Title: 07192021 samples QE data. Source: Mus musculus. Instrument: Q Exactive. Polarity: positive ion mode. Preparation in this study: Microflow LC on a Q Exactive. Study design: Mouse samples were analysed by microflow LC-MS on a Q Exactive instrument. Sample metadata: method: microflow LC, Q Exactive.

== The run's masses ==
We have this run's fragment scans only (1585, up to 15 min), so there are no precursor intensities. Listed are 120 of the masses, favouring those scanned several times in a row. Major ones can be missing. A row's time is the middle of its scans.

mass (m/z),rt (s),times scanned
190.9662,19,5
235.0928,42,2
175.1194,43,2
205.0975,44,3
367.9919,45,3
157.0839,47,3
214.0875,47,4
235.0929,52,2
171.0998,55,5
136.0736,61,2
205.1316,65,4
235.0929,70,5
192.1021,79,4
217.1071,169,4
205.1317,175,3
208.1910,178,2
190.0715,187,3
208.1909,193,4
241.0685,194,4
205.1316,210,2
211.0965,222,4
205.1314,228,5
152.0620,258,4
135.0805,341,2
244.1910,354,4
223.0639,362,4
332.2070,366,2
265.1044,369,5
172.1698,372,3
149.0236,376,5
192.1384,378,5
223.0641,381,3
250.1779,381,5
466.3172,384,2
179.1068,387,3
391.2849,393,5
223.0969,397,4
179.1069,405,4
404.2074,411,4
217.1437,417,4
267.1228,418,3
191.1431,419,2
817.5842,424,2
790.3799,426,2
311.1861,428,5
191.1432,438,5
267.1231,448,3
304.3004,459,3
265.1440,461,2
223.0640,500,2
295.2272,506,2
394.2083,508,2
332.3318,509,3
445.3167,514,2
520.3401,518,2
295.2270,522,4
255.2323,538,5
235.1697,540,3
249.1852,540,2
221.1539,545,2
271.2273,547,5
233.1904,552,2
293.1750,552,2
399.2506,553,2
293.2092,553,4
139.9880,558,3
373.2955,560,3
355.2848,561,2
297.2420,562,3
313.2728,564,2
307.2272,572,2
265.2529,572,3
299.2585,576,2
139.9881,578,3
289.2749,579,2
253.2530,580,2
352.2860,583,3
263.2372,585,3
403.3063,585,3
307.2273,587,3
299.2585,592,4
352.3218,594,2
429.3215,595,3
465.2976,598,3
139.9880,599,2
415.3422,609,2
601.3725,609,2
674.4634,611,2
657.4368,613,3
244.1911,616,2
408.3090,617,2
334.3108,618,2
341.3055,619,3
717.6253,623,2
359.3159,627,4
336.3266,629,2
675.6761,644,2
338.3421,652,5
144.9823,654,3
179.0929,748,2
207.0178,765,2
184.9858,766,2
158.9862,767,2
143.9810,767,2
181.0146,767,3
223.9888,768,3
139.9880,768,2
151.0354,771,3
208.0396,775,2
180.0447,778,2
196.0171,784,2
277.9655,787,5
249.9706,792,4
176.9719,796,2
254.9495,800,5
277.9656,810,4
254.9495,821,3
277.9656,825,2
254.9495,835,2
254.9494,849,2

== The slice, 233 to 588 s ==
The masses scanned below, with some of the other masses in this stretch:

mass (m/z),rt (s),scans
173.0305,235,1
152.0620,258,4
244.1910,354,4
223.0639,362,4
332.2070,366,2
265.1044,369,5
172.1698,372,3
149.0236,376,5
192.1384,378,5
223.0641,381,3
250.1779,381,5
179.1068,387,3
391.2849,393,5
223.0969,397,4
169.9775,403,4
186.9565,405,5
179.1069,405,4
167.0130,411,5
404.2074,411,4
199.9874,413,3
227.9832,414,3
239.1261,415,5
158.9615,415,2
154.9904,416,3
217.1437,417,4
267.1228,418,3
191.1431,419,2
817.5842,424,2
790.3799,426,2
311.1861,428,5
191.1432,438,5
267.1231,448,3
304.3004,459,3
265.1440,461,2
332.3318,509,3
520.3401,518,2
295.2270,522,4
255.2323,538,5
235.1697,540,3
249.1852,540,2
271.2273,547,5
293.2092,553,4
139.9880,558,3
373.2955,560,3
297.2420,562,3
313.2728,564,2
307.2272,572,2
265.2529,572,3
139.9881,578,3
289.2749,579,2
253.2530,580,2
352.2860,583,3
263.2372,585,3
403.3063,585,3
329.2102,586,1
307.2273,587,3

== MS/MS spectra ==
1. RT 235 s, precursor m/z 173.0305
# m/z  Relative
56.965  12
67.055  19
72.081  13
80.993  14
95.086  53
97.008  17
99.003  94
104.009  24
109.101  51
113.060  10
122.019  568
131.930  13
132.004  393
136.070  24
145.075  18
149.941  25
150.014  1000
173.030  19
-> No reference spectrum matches. No confident formula.

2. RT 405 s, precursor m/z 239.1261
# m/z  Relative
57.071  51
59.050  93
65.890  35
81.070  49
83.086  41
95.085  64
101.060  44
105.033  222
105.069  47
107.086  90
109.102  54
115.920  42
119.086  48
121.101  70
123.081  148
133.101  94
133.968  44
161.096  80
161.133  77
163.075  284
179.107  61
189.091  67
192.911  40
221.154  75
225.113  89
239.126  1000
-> Ion C11H20NaO4+, likely [M+Na]+ of C11H20O4; structure open. Another ion of the same compound would help confirm this. Confidence 0.75.

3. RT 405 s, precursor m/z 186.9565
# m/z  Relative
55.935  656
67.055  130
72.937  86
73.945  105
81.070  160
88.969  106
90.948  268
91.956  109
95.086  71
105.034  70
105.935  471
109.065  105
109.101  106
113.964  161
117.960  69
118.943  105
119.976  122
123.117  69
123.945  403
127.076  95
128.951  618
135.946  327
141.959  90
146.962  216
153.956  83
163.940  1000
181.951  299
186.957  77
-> Likely inorganic or metal-containing ion. Confidence 0.80.

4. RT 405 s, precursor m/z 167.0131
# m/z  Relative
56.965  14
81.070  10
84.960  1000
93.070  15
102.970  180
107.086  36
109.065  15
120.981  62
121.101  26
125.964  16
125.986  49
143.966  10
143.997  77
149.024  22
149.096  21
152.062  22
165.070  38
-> Likely inorganic or metal-containing ion. Confidence 0.80.

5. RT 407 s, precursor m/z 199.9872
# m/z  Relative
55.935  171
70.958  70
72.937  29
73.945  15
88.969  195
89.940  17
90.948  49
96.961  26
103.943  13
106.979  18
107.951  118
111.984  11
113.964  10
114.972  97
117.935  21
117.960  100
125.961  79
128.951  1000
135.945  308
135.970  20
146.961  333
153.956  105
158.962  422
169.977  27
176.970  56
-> Likely inorganic or metal-containing ion. Confidence 0.80.

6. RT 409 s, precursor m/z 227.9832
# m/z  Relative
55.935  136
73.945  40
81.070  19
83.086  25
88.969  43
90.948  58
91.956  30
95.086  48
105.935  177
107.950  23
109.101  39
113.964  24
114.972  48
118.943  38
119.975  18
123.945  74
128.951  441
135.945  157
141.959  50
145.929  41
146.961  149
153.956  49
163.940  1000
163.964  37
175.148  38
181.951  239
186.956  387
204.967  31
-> Likely inorganic or metal-containing ion. Confidence 0.80.

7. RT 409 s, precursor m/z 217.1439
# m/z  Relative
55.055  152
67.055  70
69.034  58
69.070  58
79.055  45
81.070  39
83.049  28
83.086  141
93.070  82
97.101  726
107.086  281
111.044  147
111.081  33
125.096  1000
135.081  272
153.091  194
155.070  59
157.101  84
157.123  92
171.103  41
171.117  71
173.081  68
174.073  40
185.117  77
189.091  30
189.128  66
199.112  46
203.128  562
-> Tentatively Dimethyl azelate, COC(=O)CCCCCCCC(=O)OC (C11H20O4, [M+H]+). Confidence 0.70.
Candidates for C11H20O4 [M+H]+, with the chance of each:
  Dimethyl azelate, COC(=O)CCCCCCCC(=O)OC, p=0.70
  10-Methoxy-10-oxodecanoic acid, COC(=O)CCCCCCCCC(=O)O, p=0.04
  not listed, p=0.26

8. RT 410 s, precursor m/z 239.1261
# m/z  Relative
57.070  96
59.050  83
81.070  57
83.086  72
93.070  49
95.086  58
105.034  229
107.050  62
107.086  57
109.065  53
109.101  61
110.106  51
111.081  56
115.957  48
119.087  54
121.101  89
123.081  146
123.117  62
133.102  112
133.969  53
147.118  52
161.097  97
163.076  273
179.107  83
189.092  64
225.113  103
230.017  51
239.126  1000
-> The ion is C11H20NaO4+. Confidence 0.94. Class: Fatty Acyls. Another ion of the same compound would help confirm this.

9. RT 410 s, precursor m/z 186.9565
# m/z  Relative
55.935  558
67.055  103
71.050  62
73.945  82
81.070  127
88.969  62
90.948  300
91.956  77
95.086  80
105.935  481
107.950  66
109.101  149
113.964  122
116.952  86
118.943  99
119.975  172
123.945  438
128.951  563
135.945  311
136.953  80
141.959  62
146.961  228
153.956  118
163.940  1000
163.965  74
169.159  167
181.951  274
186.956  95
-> Likely inorganic or metal-containing ion. Confidence 0.80.

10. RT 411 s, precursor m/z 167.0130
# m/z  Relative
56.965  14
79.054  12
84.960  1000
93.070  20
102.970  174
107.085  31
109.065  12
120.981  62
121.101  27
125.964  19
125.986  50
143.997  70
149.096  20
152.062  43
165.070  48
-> Likely inorganic or metal-containing ion. Confidence 0.80.

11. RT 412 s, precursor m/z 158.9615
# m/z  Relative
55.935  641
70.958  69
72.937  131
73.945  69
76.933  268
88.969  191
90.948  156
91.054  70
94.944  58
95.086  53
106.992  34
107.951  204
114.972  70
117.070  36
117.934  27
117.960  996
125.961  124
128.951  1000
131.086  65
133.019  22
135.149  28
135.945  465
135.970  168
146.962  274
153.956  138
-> Likely salt cluster ion. Confidence 0.80.

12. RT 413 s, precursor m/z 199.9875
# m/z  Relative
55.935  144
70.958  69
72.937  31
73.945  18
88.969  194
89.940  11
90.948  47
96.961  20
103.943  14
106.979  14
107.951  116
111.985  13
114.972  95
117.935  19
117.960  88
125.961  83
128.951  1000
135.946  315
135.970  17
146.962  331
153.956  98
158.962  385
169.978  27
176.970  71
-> Likely inorganic or metal-containing ion. Confidence 0.80.

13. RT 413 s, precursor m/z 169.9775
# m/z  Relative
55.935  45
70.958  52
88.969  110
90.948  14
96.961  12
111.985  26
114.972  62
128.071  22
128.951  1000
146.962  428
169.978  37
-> Likely inorganic or metal-containing ion. Confidence 0.80.

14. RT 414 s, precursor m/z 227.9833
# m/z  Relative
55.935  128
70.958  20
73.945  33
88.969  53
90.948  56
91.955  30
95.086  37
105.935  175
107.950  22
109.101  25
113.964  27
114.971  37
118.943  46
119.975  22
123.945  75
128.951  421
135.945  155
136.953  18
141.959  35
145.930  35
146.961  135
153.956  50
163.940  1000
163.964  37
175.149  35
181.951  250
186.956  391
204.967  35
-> Likely inorganic or metal-containing ion. Confidence 0.80.

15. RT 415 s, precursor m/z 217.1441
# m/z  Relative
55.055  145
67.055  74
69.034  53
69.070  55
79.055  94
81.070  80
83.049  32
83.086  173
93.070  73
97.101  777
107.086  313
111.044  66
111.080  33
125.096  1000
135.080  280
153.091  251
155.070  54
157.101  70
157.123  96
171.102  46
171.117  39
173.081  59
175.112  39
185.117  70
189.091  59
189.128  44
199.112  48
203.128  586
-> [M+H]+ of C11H20O4, probably Dimethyl azelate, COC(=O)CCCCCCCC(=O)OC. Confidence 0.70. Class: Fatty Acyls.
Candidates for C11H20O4 [M+H]+, with the chance of each:
  Dimethyl azelate, COC(=O)CCCCCCCC(=O)OC, p=0.70
  10-Methoxy-10-oxodecanoic acid, COC(=O)CCCCCCCCC(=O)O, p=0.04
  not listed, p=0.26

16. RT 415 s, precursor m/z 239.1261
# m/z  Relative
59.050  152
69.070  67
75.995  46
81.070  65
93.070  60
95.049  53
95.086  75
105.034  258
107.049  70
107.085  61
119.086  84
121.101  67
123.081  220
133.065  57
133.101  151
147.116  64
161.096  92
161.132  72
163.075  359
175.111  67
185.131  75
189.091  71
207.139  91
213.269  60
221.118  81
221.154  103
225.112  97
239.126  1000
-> The ion is C11H20NaO4+. Confidence 0.95. Class: Fatty Acyls. Another ion of the same compound would help confirm this.

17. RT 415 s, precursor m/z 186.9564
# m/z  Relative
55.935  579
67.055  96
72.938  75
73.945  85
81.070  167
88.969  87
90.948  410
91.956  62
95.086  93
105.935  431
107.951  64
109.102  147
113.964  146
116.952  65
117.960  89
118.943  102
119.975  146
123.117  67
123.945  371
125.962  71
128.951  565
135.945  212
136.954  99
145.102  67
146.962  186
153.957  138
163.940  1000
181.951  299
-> Likely inorganic or metal-containing ion. Confidence 0.80.

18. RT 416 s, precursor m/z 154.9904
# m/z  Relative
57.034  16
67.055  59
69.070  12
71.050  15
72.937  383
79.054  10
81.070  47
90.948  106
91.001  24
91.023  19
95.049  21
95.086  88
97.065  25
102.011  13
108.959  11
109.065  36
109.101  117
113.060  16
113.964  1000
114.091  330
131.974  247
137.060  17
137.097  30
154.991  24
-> Likely iron adduct ion: FeC4H7N2O+. Confidence 0.96.

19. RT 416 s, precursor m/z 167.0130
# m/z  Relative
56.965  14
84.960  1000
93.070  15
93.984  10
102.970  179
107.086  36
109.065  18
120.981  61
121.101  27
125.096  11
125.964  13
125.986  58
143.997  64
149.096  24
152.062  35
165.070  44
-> Likely inorganic or metal-containing ion. Confidence 0.80.

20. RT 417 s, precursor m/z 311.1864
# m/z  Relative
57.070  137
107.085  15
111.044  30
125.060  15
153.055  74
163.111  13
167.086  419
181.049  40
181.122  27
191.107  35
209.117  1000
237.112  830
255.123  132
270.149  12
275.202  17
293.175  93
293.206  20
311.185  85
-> Assigned product ions: 293.175 C17H25O4+, 255.123 C13H19O5+, 237.112 C13H17O4+, 209.117 C12H17O3+, 167.086 C13H11+, 57.070 C4H9+. Ion C17H27O5+, likely [M+H]+ of C17H26O5; structure open. Confidence 0.82.

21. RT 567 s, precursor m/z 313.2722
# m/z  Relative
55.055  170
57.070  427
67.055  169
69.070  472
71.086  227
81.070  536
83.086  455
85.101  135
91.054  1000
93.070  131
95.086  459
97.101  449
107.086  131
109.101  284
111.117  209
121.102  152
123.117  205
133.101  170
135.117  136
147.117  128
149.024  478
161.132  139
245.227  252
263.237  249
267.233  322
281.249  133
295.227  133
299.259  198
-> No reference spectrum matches. No confident formula. By mass alone: 95.086 C7H11+, 91.054 C7H7+, 83.086 C6H11+, 81.070 C6H9+, 69.070 C5H9+.

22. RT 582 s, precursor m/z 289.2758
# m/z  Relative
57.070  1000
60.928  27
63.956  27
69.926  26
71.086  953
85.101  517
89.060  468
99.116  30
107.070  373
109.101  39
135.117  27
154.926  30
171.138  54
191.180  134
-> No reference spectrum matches. No confident formula. By mass alone: 107.070 C4H11O3+, 89.060 C4H9O2+, 85.101 C6H13+, 71.086 C5H11+, 57.070 C4H9+.

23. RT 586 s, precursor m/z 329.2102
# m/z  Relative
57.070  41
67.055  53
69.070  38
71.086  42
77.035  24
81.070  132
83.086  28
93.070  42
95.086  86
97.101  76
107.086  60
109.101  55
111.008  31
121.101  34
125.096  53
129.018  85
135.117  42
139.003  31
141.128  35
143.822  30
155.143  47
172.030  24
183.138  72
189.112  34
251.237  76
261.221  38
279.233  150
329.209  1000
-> Tentative composition C19H30NaO3+. Another ion of the same compound would help confirm this. Confidence 0.89.

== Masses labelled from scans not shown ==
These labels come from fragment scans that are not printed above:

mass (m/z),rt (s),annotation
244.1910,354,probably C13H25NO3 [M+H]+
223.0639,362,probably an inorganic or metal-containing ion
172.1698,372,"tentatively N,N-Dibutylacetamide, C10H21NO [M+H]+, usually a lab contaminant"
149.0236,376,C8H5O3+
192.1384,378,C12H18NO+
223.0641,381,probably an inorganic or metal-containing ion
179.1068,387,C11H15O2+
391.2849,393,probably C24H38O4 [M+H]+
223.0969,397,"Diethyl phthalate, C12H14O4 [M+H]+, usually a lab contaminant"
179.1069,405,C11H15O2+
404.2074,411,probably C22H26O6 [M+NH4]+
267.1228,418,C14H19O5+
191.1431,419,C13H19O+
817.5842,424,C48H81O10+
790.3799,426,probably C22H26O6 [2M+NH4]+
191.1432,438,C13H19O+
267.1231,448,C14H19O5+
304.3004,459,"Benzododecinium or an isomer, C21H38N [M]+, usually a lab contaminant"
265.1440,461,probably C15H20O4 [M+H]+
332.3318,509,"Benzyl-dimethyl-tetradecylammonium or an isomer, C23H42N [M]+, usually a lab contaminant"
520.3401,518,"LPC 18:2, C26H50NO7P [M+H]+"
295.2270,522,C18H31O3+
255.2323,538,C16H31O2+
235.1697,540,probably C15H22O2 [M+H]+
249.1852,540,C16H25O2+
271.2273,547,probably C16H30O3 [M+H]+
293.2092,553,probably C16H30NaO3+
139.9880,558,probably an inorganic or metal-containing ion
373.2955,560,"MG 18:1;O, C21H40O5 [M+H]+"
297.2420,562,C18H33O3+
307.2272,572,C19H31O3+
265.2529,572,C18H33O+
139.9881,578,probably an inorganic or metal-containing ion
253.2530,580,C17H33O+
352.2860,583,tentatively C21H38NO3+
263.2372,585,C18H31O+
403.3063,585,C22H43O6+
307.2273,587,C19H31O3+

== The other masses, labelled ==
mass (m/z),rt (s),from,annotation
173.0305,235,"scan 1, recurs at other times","unassigned (perhaps background, or a peak's tail)"
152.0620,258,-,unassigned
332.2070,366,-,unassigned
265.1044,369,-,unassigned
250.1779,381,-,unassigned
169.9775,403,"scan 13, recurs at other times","probably an inorganic or metal-containing ion (perhaps background, or a peak's tail)"
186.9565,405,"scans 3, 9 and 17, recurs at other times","probably an inorganic or metal-containing ion (perhaps background, or a peak's tail)"
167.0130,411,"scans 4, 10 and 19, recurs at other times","probably an inorganic or metal-containing ion (perhaps background, or a peak's tail)"
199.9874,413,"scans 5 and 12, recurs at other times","probably an inorganic or metal-containing ion (perhaps background, or a peak's tail)"
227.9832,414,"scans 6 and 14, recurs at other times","probably an inorganic or metal-containing ion (perhaps background, or a peak's tail)"
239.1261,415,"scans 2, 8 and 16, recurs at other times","probably C11H20O4 [M+Na]+ (perhaps background, or a peak's tail)"
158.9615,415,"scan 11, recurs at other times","probably a salt cluster ion (perhaps background, or a peak's tail)"
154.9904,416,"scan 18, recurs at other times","probably an iron adduct ion (perhaps background, or a peak's tail)"
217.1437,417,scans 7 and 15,"likely Dimethyl azelate, C11H20O4 [M+H]+"
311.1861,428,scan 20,probably C17H26O5 [M+H]+
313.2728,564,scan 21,unassigned
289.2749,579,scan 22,unassigned
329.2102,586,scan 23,tentatively C19H30NaO3+